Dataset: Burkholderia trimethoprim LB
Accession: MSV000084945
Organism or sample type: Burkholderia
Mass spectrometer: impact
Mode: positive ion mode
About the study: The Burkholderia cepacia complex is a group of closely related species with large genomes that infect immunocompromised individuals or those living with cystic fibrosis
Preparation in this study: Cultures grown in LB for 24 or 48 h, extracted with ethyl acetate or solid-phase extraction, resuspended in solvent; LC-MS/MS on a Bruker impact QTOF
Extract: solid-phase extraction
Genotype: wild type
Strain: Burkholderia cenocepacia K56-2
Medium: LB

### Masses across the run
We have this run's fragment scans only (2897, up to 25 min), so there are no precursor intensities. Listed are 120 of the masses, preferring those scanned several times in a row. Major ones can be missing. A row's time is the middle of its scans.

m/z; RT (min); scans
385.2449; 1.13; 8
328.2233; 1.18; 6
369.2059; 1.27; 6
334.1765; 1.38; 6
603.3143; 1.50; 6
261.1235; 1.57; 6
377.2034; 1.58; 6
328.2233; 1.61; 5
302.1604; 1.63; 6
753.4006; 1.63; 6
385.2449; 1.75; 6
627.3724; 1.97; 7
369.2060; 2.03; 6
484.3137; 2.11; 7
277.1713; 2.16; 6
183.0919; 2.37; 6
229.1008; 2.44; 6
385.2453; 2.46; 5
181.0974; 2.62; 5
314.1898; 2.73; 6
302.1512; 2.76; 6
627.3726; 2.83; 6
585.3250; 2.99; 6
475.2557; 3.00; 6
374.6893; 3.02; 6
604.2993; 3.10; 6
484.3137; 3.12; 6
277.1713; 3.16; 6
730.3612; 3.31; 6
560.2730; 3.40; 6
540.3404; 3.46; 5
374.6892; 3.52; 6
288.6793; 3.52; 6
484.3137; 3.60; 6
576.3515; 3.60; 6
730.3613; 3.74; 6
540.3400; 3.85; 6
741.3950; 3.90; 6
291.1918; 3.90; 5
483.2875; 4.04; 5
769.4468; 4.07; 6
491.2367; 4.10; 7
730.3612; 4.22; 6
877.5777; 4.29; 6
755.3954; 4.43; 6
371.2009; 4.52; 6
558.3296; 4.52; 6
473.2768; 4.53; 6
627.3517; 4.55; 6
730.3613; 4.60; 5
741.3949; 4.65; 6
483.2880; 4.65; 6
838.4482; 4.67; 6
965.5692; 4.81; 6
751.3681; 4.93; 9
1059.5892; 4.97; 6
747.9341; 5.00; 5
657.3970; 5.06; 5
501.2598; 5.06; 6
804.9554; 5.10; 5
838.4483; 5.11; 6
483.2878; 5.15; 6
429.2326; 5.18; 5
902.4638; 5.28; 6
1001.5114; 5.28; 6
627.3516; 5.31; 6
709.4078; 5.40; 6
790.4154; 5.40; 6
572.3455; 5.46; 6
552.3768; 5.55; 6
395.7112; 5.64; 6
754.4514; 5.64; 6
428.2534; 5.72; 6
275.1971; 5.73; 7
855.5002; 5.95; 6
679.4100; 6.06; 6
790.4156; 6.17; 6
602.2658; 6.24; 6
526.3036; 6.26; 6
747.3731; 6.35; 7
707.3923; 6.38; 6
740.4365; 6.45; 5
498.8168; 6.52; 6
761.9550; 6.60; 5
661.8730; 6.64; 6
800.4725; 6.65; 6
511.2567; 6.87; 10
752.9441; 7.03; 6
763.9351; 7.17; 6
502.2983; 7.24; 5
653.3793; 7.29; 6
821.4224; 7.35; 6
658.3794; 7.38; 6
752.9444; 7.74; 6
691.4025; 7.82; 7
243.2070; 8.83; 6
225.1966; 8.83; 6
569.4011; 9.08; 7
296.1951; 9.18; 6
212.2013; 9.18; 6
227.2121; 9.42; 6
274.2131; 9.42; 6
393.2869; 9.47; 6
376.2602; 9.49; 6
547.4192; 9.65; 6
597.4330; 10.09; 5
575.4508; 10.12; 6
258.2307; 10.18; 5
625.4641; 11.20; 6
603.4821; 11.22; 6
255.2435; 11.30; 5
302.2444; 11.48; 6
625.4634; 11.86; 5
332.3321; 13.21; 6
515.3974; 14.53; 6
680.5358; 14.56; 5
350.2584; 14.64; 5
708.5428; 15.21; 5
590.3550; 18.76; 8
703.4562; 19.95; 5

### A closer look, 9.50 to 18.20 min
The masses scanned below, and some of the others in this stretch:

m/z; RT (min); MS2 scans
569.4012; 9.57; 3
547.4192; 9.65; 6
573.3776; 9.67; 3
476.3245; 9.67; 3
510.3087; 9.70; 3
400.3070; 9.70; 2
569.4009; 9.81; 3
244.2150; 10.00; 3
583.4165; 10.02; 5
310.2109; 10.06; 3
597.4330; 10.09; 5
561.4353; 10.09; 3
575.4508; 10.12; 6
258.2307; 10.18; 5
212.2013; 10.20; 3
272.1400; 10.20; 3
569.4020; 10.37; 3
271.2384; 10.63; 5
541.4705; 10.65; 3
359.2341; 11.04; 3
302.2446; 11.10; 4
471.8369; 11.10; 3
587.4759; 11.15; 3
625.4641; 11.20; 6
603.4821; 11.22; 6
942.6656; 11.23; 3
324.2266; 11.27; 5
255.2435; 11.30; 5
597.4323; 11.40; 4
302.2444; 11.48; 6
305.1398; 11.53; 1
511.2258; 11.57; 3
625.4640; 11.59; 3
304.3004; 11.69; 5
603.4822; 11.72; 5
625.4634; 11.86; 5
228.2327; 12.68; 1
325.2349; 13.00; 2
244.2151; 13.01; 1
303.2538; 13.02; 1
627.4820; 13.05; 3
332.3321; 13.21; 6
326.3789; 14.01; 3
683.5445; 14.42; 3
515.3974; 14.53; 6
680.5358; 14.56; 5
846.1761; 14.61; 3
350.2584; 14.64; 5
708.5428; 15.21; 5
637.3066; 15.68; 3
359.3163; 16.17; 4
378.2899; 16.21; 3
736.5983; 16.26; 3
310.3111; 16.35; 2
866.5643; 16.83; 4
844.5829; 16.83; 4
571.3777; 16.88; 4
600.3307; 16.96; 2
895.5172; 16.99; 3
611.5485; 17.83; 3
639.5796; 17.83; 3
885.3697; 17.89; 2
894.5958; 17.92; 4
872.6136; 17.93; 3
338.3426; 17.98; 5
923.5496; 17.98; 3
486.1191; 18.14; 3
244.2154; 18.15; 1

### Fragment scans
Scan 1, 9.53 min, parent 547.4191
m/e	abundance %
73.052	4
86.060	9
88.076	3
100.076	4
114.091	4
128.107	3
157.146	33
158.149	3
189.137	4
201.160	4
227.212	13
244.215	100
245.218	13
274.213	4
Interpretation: Best ion formula, uncertain: C26H55N6O6+. Estimated probability 0.77.
Annotated peaks: 86.060: C4H8NO+ | 114.091: C6H12NO+ | 227.212: C13H27N2O+

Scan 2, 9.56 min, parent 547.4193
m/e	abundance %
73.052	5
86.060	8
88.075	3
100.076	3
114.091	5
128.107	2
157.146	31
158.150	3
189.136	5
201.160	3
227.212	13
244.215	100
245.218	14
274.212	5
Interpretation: Best ion formula, uncertain: C26H55N6O6+. Estimated probability 0.77.
Annotated peaks: 86.060: C4H8NO+ | 114.091: C6H12NO+ | 227.212: C13H27N2O+ | 274.212: C13H28N3O3+

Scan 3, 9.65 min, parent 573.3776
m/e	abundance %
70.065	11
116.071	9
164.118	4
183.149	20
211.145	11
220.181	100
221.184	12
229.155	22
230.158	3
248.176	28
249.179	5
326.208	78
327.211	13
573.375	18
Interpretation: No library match. No confident formula. By mass alone: 116.071 C5H10NO2+, 70.065 C4H8N+.

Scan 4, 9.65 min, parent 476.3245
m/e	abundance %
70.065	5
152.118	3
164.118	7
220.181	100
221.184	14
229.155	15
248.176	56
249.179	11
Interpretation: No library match. Formula candidates: C25H42N5O4+ 0.08. By mass alone: 164.118 C9H14N3+.

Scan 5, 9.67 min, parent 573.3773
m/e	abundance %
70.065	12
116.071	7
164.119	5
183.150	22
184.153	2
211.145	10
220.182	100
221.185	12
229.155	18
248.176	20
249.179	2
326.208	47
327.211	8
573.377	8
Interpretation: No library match. No confident formula. By mass alone: 116.071 C5H10NO2+, 70.065 C4H8N+.

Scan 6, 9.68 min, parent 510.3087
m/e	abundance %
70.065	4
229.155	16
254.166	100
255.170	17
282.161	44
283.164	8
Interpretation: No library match. No confident formula.

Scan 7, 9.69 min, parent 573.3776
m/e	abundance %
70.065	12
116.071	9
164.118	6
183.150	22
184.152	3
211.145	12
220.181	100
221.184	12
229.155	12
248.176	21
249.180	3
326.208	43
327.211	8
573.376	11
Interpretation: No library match. No confident formula. By mass alone: 164.118 C9H14N3+, 116.071 C5H10NO2+, 70.065 C4H8N+.

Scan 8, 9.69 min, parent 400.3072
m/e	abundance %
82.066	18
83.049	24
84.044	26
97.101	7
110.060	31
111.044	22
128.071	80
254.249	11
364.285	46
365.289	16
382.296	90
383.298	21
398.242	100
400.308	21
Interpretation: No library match. No confident formula. Neutral losses: H2O to 382.296, 2 H2O to 364.285, C6H10O4 to 254.249. By mass alone: 128.071 C6H10NO2+, 111.044 C6H7O2+, 110.060 C6H8NO+, 97.101 C7H13+, 84.044 C4H6NO+, 83.049 C5H7O+.

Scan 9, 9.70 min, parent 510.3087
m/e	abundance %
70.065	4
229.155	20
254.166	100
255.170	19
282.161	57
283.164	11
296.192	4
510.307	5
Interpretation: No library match. No confident formula.

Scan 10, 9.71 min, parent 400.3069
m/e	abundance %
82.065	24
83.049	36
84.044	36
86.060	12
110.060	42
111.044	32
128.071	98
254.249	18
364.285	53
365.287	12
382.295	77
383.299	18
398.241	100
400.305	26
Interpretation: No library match. No confident formula. Neutral losses: H2O to 382.295, 2 H2O to 364.285, C6H10O4 to 254.249. By mass alone: 128.071 C6H10NO2+, 111.044 C6H7O2+, 110.060 C6H8NO+, 86.060 C4H8NO+, 84.044 C4H6NO+, 83.049 C5H7O+, 82.065 C5H8N+.

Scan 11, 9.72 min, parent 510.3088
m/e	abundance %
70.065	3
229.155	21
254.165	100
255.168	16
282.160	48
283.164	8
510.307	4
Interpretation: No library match. No confident formula.

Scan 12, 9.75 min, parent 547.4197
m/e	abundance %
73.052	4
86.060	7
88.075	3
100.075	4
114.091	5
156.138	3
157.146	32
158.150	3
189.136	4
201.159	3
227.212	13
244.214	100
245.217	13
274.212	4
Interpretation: Best ion formula, uncertain: C26H55N6O6+. Estimated probability 0.77.
Annotated peaks: 86.060: C4H8NO+ | 114.091: C6H12NO+ | 227.212: C13H27N2O+

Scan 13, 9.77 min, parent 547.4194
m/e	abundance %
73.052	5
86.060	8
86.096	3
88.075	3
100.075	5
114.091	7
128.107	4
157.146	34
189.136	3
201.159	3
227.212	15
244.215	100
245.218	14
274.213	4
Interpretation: Best ion formula, uncertain: C26H55N6O6+. Estimated probability 0.77.
Annotated peaks: 86.060: C4H8NO+ | 100.075: C5H10NO+ | 114.091: C6H12NO+ | 128.107: C7H14NO+ | 227.212: C13H27N2O+ | 274.213: C13H28N3O3+

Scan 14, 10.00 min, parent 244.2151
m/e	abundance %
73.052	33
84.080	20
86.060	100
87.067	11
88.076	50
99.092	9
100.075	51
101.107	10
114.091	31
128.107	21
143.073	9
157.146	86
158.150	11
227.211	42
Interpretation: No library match. No confident formula. By mass alone: 101.107 C5H13N2+, 99.092 C5H11N2+.

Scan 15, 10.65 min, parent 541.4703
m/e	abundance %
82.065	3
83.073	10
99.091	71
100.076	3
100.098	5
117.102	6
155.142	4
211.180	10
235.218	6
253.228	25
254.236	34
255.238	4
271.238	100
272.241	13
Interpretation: Possibly a dimer of the ion at 271.238. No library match. Formula candidates: C30H61N4O4+ 0.44. By mass alone: 117.102 C5H13N2O+, 99.091 C5H11N2+.

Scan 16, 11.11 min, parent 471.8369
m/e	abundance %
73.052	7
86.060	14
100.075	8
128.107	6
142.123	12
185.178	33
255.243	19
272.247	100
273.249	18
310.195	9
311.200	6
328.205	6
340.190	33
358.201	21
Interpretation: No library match. No confident formula. By mass alone: 142.123 C8H16NO+, 128.107 C7H14NO+, 100.075 C5H10NO+, 86.060 C4H8NO+.

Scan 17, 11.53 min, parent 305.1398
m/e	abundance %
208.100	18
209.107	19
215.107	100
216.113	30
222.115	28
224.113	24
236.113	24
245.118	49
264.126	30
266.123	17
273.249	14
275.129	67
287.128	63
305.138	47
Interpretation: Reads as calcium adduct ion (CaC12H24N3O2Na+). Estimated probability 0.64.

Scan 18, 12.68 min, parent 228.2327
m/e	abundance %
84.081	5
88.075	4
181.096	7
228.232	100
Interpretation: Ion C14H30NO+, likely [M+H]+ of C14H29NO; structure open. Estimated probability 0.77.
Annotated peaks: 84.081: C5H10N+ (C9H20O lost) | 88.075: C4H10NO+ (C10H20 lost) | 228.232: precursor
Candidates for C14H29NO [M+H]+, with the chance of each: Tetradecanamide, CCCCCCCCCCCCCC(N)=O, p=0.34 | 4-decylmorpholine, CCCCCCCCCCN1CCOCC1, p=0.04 | something else, p=0.62

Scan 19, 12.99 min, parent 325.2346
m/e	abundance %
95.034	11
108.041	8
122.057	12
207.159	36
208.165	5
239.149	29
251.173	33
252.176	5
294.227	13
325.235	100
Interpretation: Ion formula C17H34NaO4+; adduct and structure open. Another ion of the same compound would help confirm this.

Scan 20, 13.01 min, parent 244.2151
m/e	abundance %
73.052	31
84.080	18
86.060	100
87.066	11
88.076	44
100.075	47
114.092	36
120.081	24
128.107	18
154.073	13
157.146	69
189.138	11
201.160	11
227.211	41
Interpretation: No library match. No confident formula.

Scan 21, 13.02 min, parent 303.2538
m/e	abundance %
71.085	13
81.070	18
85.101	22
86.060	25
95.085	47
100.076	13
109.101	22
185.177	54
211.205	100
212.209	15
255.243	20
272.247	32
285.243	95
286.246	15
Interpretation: A weak lead: MG 14:0, C17H34O4, [M+H]+. Estimated probability 0.61.
Annotated peaks: 71.085: C5H11+ | 81.070: C6H9+ | 85.101: C6H13+ | 95.085: C7H11+ | 109.101: C8H13+ | 211.205: C14H27O+ (C3H8O3 lost) | 285.243: C17H33O3+ (H2O lost)

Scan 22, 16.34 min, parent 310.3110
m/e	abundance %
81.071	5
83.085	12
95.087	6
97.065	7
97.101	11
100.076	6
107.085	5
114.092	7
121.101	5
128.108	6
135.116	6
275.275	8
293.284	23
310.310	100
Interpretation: Ion C20H40NO+, likely [M+H]+ of C20H39NO; structure open. Estimated probability 0.81.
Annotated peaks: 83.085: C6H11+ | 97.065: C6H9O+ | 97.101: C7H13+ | 100.076: C5H10NO+ | 107.085: C8H11+ | 114.092: C6H12NO+ (C14H28 lost) | 121.101: C9H13+ | 128.108: C7H14NO+ (C13H26 lost) | 135.116: C10H15+ | 293.284: C20H37O+ (NH3 lost) | 310.310: precursor

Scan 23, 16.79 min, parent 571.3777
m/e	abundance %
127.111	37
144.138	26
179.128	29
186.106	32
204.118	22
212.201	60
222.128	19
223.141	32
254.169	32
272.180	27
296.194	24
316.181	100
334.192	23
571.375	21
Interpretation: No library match. No confident formula. By mass alone: 144.138 C8H18NO+, 127.111 C8H15O+.

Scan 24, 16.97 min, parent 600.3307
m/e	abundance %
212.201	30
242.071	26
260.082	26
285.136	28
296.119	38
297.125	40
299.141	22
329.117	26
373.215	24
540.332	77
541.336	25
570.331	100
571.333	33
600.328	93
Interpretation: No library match. No confident formula.

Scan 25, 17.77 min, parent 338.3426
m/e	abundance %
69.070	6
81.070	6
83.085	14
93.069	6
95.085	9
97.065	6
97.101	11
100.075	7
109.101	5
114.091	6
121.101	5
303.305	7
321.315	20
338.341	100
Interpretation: Ion C22H44NO+, likely [M+H]+ of C22H43NO; structure open. Estimated probability 0.96. Class: Fatty Acyls.
Annotated peaks: 69.070: C5H9+ | 81.070: C6H9+ | 83.085: C6H11+ | 93.069: C7H9+ | 95.085: C7H11+ | 97.065: C6H9O+ | 97.101: C7H13+ | 100.075: C5H10NO+ | 109.101: C8H13+ | 114.091: C6H12NO+ | 121.101: C9H13+ | 303.305: C22H39+ (H2O + NH3 lost) | 321.315: C22H41O+ (NH3 lost) | 338.341: precursor

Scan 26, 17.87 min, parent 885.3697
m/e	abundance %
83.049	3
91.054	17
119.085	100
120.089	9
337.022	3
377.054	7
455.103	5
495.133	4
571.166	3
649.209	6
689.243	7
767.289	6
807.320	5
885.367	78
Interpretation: Tentatively CC(C)(c1ccccc1)c1ccc(OP2(=O)OCC3(CO2)COP(=O)(Oc2ccc(C(C)(C)c4ccccc4)cc2C(C)(C)c2ccccc2)OC3)c(C(C)(C)c2ccccc2)c1 (C53H58O8P2, [M+H]+). A better scan would help confirm this. Estimated probability 0.52.
Annotated peaks: 91.054: C7H7+ | 119.085: C9H11+ | 377.054: C14H19O8P2+ | 649.209: C35H39O8P2+ | 807.320: C47H53O8P2+ (C6H6 lost) | 885.367: precursor
Candidates for C53H58O8P2 [M+H]+, with the chance of each: CC(C)(c1ccccc1)c1ccc(OP2(=O)OCC3(CO2)COP(=O)(Oc2ccc(C(C)(C)c4ccccc4)cc2C(C)(C)c2ccccc2)OC3)c(C(C)(C)c2ccccc2)c1, p=0.52 | something else, p=0.48

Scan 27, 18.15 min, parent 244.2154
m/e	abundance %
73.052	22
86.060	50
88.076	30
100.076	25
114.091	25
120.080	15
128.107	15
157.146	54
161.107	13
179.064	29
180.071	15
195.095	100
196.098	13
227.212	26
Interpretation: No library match. No confident formula.

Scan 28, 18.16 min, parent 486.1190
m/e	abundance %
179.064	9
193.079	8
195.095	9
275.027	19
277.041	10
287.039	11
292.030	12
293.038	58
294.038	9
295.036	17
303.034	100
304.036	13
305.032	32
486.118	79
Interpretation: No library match. Formula candidates: C19H24N3O10S+ 0.24.

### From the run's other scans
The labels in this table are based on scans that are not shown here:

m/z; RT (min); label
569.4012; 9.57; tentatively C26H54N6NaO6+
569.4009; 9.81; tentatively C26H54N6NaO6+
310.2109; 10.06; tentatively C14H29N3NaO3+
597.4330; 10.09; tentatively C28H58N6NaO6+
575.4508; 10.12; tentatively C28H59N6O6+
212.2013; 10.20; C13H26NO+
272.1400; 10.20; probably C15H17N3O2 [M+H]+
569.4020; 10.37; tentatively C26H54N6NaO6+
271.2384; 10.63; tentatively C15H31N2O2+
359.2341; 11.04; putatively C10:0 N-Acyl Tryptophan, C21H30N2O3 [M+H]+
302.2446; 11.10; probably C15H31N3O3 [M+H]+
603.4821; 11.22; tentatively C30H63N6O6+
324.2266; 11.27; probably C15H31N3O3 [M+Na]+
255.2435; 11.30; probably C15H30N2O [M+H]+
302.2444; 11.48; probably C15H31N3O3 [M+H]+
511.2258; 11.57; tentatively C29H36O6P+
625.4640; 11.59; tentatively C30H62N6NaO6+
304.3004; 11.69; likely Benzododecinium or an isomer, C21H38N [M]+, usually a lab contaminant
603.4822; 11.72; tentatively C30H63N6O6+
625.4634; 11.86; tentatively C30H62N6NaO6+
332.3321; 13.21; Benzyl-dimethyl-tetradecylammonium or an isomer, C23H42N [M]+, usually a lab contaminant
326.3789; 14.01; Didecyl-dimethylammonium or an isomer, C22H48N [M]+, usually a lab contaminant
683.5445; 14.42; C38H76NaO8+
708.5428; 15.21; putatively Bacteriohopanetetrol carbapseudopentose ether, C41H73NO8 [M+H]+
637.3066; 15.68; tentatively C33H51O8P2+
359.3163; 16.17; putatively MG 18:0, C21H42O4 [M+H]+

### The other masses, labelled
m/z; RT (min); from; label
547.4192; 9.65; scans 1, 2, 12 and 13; tentatively C26H55N6O6+
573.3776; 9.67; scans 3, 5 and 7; no label
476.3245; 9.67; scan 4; no label
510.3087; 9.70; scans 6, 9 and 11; no label
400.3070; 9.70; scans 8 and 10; no label
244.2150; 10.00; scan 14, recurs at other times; no label (perhaps background, or a peak's tail)
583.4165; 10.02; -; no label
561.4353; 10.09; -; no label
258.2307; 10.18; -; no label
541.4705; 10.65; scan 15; no label
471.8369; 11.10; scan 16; no label
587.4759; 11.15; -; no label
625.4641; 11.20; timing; probably [2M+Na]+ of the molecule that gives 324.2266 (C15H31N3O3)
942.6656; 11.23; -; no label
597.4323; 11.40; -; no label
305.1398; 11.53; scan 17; probably a calcium adduct ion
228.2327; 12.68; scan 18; probably C14H29NO [M+H]+
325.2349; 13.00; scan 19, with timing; probably [M+Na]+ of the molecule that gives 303.2538 (tentatively MG 14:0)
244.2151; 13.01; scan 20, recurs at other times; no label (perhaps background, or a peak's tail)
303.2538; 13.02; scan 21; tentatively MG 14:0, C17H34O4 [M+H]+
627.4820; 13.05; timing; probably [2M+Na]+ of the molecule that gives 303.2538 (tentatively MG 14:0)
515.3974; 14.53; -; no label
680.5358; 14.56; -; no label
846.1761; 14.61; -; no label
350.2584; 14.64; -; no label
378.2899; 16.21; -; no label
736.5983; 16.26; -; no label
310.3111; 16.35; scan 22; probably C20H39NO [M+H]+
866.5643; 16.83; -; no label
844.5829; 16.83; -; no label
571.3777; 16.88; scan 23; no label
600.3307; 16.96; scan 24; no label
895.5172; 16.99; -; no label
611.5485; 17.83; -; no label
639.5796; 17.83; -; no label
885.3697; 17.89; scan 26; tentatively CC(C)(c1ccccc1)c1ccc(OP2(=O)OCC3(CO2)COP(=O)(Oc2ccc(C(C)(C)c4ccccc4)cc2C(C)(C)c2ccccc2)OC3)c(C(C)(C)c2ccccc2)c1, C53H58O8P2 [M+H]+, usually a lab contaminant
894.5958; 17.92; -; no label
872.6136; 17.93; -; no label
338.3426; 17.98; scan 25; probably C22H43NO [M+H]+
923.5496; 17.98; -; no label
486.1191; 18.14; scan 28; no label
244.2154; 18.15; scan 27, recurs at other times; no label (perhaps background, or a peak's tail)

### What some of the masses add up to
- At 11.27 min, 2 masses probably come from one molecule, C15H31N3O3: 324.2266 [M+Na]+ and 625.4641 [2M+Na]+.
- At 13.02 min, 3 masses probably come from one molecule, tentatively MG 14:0 (C17H34O4): 303.2538 [M+H]+, 325.2349 [M+Na]+ and 627.4820 [2M+Na]+.